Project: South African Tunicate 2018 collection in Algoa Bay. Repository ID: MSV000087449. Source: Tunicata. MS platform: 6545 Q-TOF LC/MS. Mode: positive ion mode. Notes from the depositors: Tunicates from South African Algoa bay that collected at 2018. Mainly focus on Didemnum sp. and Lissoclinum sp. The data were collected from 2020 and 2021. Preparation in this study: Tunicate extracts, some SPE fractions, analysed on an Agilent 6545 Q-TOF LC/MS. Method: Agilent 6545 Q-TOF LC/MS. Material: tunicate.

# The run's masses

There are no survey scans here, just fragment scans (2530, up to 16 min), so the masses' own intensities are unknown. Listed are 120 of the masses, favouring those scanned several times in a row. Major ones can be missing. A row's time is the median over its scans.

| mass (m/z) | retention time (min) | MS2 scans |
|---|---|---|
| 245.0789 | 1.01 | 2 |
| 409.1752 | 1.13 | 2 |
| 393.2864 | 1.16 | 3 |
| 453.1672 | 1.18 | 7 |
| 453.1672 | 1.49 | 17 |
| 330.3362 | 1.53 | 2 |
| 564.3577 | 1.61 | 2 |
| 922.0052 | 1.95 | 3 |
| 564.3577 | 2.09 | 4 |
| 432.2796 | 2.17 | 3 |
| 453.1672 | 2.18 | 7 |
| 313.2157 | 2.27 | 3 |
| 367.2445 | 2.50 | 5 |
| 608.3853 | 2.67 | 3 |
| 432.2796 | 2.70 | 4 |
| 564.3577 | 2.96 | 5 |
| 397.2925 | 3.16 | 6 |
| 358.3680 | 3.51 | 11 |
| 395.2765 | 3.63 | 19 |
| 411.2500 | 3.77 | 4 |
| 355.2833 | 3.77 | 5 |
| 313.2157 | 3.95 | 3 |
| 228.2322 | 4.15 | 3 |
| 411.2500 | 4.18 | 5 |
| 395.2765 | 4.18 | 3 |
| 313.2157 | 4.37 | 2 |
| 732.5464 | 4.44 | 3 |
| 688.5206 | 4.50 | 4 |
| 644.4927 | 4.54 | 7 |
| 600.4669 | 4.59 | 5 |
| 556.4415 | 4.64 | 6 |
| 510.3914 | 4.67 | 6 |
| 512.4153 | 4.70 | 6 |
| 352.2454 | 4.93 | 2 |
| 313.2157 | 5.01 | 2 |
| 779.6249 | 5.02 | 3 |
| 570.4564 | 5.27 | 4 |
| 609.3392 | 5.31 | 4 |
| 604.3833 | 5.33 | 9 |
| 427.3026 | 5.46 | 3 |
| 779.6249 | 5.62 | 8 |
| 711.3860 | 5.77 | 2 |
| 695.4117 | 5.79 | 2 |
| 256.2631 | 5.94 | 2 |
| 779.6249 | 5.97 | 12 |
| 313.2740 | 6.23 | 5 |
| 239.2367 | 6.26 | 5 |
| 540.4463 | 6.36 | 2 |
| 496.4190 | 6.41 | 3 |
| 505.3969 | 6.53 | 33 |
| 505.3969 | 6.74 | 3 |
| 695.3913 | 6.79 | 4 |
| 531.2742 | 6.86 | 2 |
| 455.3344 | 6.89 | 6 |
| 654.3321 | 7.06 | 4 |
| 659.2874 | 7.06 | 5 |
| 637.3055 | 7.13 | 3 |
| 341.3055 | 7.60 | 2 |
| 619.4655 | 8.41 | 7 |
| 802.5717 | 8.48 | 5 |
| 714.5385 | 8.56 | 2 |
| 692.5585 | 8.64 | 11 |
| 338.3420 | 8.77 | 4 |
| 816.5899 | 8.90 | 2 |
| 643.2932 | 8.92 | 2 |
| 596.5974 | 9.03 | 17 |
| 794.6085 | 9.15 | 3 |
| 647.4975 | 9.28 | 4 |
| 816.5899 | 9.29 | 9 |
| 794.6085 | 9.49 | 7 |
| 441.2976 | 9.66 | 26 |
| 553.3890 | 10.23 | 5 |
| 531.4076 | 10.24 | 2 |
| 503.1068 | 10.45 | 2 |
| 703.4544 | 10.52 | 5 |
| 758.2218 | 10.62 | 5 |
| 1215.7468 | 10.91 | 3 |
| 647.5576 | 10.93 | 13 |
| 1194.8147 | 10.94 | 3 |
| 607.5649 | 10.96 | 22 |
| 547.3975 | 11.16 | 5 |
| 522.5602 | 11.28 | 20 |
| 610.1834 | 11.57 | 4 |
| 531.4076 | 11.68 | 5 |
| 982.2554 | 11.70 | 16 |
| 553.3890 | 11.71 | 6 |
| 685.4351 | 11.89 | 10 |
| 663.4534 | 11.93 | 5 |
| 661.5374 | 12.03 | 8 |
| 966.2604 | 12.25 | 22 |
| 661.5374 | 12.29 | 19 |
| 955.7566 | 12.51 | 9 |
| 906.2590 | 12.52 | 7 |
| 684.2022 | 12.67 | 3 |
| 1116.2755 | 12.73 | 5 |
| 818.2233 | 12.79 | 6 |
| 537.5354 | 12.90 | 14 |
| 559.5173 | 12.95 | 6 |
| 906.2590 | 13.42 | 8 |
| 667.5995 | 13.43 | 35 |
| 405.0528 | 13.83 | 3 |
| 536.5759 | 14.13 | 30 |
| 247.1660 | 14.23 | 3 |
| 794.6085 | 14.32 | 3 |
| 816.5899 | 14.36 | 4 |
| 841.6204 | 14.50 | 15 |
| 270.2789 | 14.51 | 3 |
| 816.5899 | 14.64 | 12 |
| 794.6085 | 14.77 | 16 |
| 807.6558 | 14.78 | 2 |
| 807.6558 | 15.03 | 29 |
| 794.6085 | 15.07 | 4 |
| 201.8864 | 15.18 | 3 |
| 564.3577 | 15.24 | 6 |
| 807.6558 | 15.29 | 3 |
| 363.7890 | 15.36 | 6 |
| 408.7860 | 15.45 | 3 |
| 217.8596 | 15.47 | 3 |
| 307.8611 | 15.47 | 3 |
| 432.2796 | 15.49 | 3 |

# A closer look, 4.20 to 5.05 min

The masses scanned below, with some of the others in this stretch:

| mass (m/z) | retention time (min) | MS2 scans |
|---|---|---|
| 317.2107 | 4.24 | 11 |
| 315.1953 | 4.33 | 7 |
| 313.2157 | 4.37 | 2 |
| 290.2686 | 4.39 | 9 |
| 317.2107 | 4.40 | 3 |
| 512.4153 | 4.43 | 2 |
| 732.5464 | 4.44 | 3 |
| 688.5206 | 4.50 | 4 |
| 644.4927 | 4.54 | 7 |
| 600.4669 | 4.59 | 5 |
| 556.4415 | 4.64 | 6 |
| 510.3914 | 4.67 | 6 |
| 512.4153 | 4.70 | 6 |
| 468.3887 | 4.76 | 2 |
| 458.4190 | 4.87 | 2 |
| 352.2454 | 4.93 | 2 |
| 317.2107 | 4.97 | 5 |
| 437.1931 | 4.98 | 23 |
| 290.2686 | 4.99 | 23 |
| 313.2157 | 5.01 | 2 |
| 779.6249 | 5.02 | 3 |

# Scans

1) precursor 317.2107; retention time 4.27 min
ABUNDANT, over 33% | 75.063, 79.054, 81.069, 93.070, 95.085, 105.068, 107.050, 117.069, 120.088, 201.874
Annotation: Ion formula C20H29O3+; adduct and structure open.
Assigned peaks: 79.054 C6H7+ | 81.069 C6H9+ | 93.070 C7H9+ | 95.085 C7H11+ | 107.050 C7H7O+ | 117.069 C9H9+

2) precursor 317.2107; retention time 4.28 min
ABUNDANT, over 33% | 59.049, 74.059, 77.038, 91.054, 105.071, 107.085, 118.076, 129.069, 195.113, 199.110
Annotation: Ion formula C20H29O3+; adduct and structure open.
Candidates, with the chance of each: PGI2, CCCCCC(O)C=CC1C(O)CC2OC(=CCCCC(=O)O)CC21 as [M+H-2H2O]+, p=6% | Prostaglandin H2, CCCCCC(O)C=CC1C2CC(OO2)C1CC=CCCCC(=O)O as [M+H-2H2O]+, p=5% | 15-deoxy-PGJ2, CCCCCC=CC=C1C(=O)C=CC1CC=CCCCC(=O)O as [M+H]+, p=4% | something else, p=85%
Assigned peaks: 59.049 C3H7O+ | 77.038 C6H5+ | 91.054 C7H7+ | 105.071 C8H9+ | 107.085 C8H11+ | 129.069 C10H9+

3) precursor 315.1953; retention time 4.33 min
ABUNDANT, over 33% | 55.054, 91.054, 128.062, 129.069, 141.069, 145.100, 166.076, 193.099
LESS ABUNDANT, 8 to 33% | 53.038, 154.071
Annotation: Ion formula C20H27O3+; adduct and structure open.
Assigned peaks: 53.038 C4H5+ | 55.054 C4H7+ | 91.054 C7H7+ | 128.062 C10H8+• | 129.069 C10H9+ | 141.069 C11H9+ | 145.100 C11H13+

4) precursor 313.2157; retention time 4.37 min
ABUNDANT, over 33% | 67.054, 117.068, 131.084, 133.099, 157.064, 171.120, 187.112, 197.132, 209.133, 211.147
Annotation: Ion formula C21H29O2+; adduct and structure open.
Candidates for C21H28O2 [M+H]+, with the chance of each: dydrogesterone, CC(=O)C1CCC2C3C=CC4=CC(=O)CCC4(C)C3CCC12C, p=24% | C#CC(O)C12CCCC=C1CCC1C3CCC(=O)C3(C)CCC12, p=9% | CC12CCC3C(CCC4=CC(=O)C5CCCC43C5)C1CCC2=O, p=3% | something else, p=64%
Assigned peaks: 67.054 C5H7+ | 157.064 C11H9O+ | 187.112 C13H15O+ | 197.132 C15H17+ | 209.133 C16H17+ | 211.147 C16H19+

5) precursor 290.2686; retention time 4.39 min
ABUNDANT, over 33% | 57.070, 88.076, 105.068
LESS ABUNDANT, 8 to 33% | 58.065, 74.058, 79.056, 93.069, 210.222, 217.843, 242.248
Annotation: Ion formula C16H36NO3+; adduct and structure open.
Candidates for C16H35NO3 [M+H]+, with the chance of each: N,N-bis(2-hydroxyethyl)dodecan-1-amine oxide, CCCCCCCCCCCC[N+]([O-])(CCO)CCO, p=29% | something else, p=71%
Assigned peaks: 57.070 C4H9+ | 58.065 C3H8N+ | 88.076 C4H10NO+ | 210.222 C14H28N+ | 242.248 C15H32NO+ loss of CH4O2

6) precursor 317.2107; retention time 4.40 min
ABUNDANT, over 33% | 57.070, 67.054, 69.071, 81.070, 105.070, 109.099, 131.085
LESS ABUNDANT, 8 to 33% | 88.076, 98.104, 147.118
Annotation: Ion formula C20H29O3+; adduct and structure open.
Candidates for C20H28O3 [M+H]+, with the chance of each: 5,6-epoxyretinoate, CC(C=CC12OC1(C)CCCC2(C)C)=CC=CC(C)=CC(=O)O, p=9% | hydroxyretinoate, CC(C=CC1=C(C)C(O)CCC1(C)C)=CC=CC(C)=CC(=O)O, p=3% | something else, p=88%
Assigned peaks: 57.070 C4H9+ | 67.054 C5H7+ | 69.071 C5H9+ | 81.070 C6H9+ | 105.070 C8H9+ | 131.085 C10H11+ | 147.118 C11H15+

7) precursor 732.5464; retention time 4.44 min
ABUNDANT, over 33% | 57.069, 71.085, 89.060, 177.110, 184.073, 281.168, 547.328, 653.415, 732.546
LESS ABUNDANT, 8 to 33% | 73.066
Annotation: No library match. No formula scored well. Fragments with one fitting formula: 89.060 C4H9O2+, 71.085 C5H11+, 57.069 C4H9+.

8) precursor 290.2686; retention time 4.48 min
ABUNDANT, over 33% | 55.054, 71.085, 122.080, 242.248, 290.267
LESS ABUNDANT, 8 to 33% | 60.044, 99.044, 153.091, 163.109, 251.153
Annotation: Ion formula C16H36NO3+; adduct and structure open.
Candidates for C16H32O3 [M+NH4]+, with the chance of each: hydroxyhexadecanoate, CCCCCCCCCCCCCCC(O)C(=O)O, p=16% | something else, p=84%
Assigned peaks: 55.054 C4H7+ | 60.044 C2H6NO+ | 71.085 C5H11+ | 99.044 C5H7O2+ | 242.248 C15H32NO+ loss of CH4O2 | 290.267 C16H36NO3+ (precursor)

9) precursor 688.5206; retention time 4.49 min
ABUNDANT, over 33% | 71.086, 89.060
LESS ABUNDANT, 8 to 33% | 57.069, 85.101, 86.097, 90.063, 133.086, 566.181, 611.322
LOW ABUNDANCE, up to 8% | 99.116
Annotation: C34H74NO12+; most likely C34H70O12 as [M+NH4]+. No structure assigned.
Assigned peaks: 57.069 C4H9+ | 71.086 C5H11+ | 85.101 C6H13+ | 89.060 C4H9O2+ | 99.116 C7H15+ | 133.086 C6H13O3+

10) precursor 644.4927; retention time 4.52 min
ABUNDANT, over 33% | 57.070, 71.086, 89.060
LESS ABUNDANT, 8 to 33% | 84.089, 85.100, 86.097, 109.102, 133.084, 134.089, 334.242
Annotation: C32H70NO11+; most likely C32H66O11 as [M+NH4]+. No structure assigned. Class: Organooxygen compounds.
Candidates for C32H66O11 [M+NH4]+, with the chance of each: CCCCCCCCCCCCOCCOCCOCCOCCOCCOCCOCCOCCOCCOCCO, p=53% | something else, p=47%
Assigned peaks: 57.070 C4H9+ | 71.086 C5H11+ | 85.100 C6H13+ | 89.060 C4H9O2+ | 109.102 C8H13+

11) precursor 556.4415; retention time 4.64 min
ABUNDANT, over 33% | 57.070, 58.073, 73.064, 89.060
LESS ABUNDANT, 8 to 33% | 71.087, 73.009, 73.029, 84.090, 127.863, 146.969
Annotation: C28H62NO9+; most likely C28H58O9 as [M+NH4]+. No structure assigned.
Candidates for C28H58O9 [M+NH4]+, with the chance of each: Octaethylene glycol monododecyl ether, CCCCCCCCCCCCOCCOCCOCCOCCOCCOCCOCCOCCO, p=46% | CCCCCCCCCCOCCOCCOCCOCCOCCOCCOCCOCCOCC, p=17% | CCCCCCCCCCOCC(C)OCC(C)OCCOCCOCCOCCOCCOCCO, p=10% | CCCCCCCCOCCOCCOCCOCCOCCOCCOCCOCCOCCCC, p=4% | something else, p=23%
Assigned peaks: 57.070 C4H9+ | 73.029 C3H5O2+ | 73.064 C4H9O+ | 89.060 C4H9O2+

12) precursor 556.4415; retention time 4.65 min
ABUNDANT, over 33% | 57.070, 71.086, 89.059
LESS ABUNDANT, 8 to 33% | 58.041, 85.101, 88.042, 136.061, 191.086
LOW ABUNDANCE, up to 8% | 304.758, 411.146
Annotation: Ion formula C28H62NO9+; adduct and structure open. Class: Organooxygen compounds.
Assigned peaks: 57.070 C4H9+ | 71.086 C5H11+ | 85.101 C6H13+ | 89.059 C4H9O2+

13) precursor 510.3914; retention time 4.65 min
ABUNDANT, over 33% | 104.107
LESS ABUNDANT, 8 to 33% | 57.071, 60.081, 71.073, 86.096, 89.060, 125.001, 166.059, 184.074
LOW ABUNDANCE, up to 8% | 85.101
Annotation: Tentative: LPC O-18:0 (C26H56NO6P, [M+H]+).
Assigned peaks: 57.071 C4H9+ | 60.081 C3H10N+ | 85.101 C6H13+ | 86.096 C5H12N+ | 104.107 C5H14NO+ | 125.001 C2H6O4P+ | 184.074 C5H15NO4P+

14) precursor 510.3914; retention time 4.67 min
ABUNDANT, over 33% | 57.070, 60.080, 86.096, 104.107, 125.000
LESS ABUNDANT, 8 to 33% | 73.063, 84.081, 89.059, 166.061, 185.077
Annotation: Best ion formula, uncertain: C26H57NO6P+. Class: Glycerophospholipids.
Assigned peaks: 57.070 C4H9+ | 60.080 C3H10N+ | 84.081 C5H10N+ | 86.096 C5H12N+ | 104.107 C5H14NO+ | 125.000 C2H6O4P+

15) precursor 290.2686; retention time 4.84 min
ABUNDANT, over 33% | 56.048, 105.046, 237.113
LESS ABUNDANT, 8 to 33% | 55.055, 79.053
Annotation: Best ion formula, uncertain: C16H36NO3+. A better scan would help confirm this. Some main peaks are unassigned, so the spectrum may be mixed.

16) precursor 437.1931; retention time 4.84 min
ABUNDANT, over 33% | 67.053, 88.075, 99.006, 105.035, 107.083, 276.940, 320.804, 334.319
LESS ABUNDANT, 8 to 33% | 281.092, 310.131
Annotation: Best ion formula, uncertain: C24H30NaO6+. A better scan would help confirm this. Some main peaks are unassigned, so the spectrum may be mixed.

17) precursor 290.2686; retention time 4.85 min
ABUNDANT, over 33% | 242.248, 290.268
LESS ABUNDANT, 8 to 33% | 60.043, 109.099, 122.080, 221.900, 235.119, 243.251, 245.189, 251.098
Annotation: Best ion formula, uncertain: C16H36NO3+. A better scan would help confirm this.

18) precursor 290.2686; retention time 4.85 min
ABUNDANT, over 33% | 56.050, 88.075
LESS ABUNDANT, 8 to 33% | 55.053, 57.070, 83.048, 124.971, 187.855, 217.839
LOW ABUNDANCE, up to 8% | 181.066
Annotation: C16H36NO3+; most likely C16H35NO3 as [M+H]+. No structure assigned. A better scan would help confirm this.
Assigned peaks: 56.050 C3H6N+ | 57.070 C4H9+ | 88.075 C4H10NO+

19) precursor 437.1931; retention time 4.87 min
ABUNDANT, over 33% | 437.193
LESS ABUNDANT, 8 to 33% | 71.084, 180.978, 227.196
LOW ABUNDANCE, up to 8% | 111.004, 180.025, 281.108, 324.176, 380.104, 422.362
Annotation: Best ion formula, uncertain: C24H30NaO6+. A better scan would help confirm this.

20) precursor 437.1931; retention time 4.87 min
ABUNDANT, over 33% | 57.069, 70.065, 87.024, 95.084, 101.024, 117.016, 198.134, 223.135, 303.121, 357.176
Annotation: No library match. No formula scored well. Fragments with one fitting formula: 101.024 C4H5O3+, 70.065 C4H8N+, 57.069 C4H9+.

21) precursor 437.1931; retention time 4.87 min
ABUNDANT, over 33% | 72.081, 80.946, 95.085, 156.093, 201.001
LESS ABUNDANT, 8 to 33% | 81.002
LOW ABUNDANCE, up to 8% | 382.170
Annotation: Best ion formula, uncertain: C24H30NaO6+. A better scan would help confirm this. Some main peaks are unassigned, so the spectrum may be mixed.

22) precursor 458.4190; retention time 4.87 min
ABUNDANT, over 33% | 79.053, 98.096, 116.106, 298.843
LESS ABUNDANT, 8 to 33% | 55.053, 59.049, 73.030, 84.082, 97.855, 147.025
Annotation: C27H56NO4+; most likely C27H55NO4 as [M+H]+. No structure assigned. A better scan would help confirm this.
Assigned peaks: 59.049 C3H7O+ | 79.053 C6H7+ | 98.096 C6H12N+ | 116.106 C6H14NO+

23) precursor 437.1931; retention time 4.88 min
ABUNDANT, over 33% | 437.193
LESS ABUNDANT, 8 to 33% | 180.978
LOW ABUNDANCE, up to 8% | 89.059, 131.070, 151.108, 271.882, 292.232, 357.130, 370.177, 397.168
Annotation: Best ion formula, uncertain: C24H30NaO6+. A better scan would help confirm this.

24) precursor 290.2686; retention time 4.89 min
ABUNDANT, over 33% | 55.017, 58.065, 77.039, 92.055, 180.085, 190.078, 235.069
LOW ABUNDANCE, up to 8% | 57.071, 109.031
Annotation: Best ion formula, uncertain: C16H36NO3+.
Assigned peaks: 55.017 C3H3O+ | 58.065 C3H8N+ | 77.039 C6H5+

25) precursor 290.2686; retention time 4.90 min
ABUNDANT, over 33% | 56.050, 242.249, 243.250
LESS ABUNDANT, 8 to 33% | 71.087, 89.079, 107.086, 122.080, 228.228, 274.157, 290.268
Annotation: Ion formula C16H36NO3+; adduct and structure open. A better scan would help confirm this.

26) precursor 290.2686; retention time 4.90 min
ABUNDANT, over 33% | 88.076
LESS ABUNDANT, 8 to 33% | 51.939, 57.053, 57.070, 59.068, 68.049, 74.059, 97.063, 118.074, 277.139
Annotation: Best ion formula, uncertain: C16H36NO3+.
Assigned peaks: 57.070 C4H9+ | 68.049 C4H6N+ | 74.059 C3H8NO+ | 88.076 C4H10NO+

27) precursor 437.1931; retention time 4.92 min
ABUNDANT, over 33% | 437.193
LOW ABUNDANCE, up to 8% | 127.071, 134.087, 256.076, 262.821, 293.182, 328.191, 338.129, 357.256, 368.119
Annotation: Best ion formula, uncertain: C24H30NaO6+. A better scan would help confirm this.

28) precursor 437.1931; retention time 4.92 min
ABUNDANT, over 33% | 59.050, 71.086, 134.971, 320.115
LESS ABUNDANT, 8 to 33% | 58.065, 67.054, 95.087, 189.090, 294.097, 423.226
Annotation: Best ion formula, uncertain: C24H30NaO6+. A better scan would help confirm this.

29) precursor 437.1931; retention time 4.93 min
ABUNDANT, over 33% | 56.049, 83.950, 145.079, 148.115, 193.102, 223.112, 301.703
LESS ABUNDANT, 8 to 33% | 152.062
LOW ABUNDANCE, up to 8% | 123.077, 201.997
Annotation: Best ion formula, uncertain: C24H30NaO6+. A better scan would help confirm this. Some main peaks are unassigned, so the spectrum may be mixed.

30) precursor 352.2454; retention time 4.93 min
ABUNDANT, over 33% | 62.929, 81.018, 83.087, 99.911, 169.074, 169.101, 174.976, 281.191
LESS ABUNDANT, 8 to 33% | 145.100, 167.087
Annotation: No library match. No formula scored well.

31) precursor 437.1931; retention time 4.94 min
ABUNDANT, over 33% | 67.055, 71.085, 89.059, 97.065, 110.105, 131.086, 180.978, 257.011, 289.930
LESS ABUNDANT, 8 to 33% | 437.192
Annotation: Best ion formula, uncertain: C24H30NaO6+. A better scan would help confirm this. Some main peaks are unassigned, so the spectrum may be mixed.

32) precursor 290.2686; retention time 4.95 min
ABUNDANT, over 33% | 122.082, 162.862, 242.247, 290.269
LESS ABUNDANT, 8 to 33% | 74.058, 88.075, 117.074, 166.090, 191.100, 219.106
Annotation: Best ion formula, uncertain: C16H36NO3+.

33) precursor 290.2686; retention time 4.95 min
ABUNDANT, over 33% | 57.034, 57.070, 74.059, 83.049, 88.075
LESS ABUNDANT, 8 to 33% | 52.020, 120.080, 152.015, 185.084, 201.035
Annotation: Best ion formula, uncertain: C16H36NO3+.
Assigned peaks: 57.034 C3H5O+ | 57.070 C4H9+ | 74.059 C3H8NO+ | 83.049 C5H7O+ | 88.075 C4H10NO+

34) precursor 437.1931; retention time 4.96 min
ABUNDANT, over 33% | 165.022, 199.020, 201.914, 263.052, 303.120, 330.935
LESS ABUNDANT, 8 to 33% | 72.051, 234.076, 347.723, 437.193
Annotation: Best ion formula, uncertain: C24H30NaO6+. A better scan would help confirm this.

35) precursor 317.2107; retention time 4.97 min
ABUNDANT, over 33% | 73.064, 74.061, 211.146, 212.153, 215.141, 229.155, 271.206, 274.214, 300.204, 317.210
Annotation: C20H29O3+; most likely C20H28O3 as [M+H]+. No structure assigned. Some main peaks are unassigned, so the spectrum may be mixed.

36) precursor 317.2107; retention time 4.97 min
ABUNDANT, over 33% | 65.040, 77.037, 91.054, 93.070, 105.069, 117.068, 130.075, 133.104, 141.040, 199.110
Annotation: Best ion formula, uncertain: C20H29O3+. Some main peaks are unassigned, so the spectrum may be mixed.

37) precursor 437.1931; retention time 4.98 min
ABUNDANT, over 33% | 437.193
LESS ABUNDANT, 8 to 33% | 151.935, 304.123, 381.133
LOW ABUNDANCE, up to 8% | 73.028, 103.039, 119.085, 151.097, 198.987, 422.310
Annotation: Best ion formula, uncertain: C24H30NaO6+. A better scan would help confirm this.

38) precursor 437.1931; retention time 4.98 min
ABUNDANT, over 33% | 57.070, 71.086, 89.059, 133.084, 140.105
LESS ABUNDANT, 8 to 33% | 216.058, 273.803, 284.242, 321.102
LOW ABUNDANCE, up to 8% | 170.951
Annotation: Best ion formula, uncertain: C24H30NaO6+. A better scan would help confirm this.
Assigned peaks: 57.070 C4H9+ | 71.086 C5H11+

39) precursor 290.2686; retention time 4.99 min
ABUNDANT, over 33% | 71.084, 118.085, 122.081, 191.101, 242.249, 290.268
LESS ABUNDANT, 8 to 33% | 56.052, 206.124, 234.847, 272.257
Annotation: C16H36NO3+; most likely C16H35NO3 as [M+H]+. No structure assigned.

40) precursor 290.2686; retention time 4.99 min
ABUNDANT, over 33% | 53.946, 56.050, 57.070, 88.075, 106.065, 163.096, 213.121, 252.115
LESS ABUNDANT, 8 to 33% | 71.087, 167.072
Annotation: Best ion formula, uncertain: C16H36NO3+.

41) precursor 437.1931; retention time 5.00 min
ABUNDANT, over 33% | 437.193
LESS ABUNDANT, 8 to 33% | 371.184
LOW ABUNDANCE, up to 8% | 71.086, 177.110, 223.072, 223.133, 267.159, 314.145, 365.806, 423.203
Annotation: Best ion formula, uncertain: C24H30NaO6+. A better scan would help confirm this.

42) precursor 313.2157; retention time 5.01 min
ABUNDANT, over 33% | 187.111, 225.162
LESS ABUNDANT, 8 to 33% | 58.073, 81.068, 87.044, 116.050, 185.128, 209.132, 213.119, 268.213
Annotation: C21H29O2+; most likely C21H28O2 as [M+H]+. No structure assigned.

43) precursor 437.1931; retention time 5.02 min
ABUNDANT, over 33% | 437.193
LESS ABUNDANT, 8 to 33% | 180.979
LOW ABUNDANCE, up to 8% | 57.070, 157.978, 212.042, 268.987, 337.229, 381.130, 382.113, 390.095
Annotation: Best ion formula, uncertain: C24H30NaO6+. A better scan would help confirm this.

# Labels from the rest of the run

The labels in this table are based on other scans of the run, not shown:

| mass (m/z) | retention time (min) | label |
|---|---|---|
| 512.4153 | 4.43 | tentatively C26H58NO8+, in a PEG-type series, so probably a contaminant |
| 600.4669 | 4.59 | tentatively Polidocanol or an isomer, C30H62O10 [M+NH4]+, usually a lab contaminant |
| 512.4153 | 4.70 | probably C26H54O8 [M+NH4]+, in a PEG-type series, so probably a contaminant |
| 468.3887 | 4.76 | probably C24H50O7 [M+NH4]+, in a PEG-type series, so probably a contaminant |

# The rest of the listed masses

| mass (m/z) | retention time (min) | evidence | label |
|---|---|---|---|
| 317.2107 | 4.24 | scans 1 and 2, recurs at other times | C20H29O3+ (perhaps background, or a peak's tail) |
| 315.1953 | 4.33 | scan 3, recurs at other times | C20H27O3+ (perhaps background, or a peak's tail) |
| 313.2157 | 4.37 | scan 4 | C21H29O2+ |
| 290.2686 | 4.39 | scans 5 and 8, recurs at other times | C16H36NO3+ (perhaps background, or a peak's tail) |
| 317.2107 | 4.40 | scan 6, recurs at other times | C20H29O3+ (perhaps background, or a peak's tail) |
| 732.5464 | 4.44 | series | likely a PEG-type polymer or detergent, one of a series with steps of C2H4O |
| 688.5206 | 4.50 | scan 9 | probably C34H70O12 [M+NH4]+, in a PEG-type series, so probably a contaminant |
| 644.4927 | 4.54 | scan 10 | probably C32H66O11 [M+NH4]+, in a PEG-type series, so probably a contaminant |
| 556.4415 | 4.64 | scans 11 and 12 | probably C28H58O9 [M+NH4]+, in a PEG-type series, so probably a contaminant |
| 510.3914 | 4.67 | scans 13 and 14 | tentatively LPC O-18:0 or an isomer, C26H56NO6P [M+H]+ |
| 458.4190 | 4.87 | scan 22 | probably C27H55NO4 [M+H]+ |
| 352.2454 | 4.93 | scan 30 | not assigned |
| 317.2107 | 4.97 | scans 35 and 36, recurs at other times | probably C20H28O3 [M+H]+ (the spectrum may be mixed) (perhaps background, or a peak's tail) |
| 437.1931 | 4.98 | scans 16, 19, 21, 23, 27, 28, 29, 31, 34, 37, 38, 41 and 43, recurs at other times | tentatively C24H30NaO6+ (the spectrum may be mixed) (perhaps background, or a peak's tail) |
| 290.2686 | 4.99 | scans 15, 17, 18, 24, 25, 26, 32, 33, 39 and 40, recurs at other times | probably C16H35NO3 [M+H]+ (perhaps background, or a peak's tail) |
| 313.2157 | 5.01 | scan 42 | probably C21H28O2 [M+H]+ |
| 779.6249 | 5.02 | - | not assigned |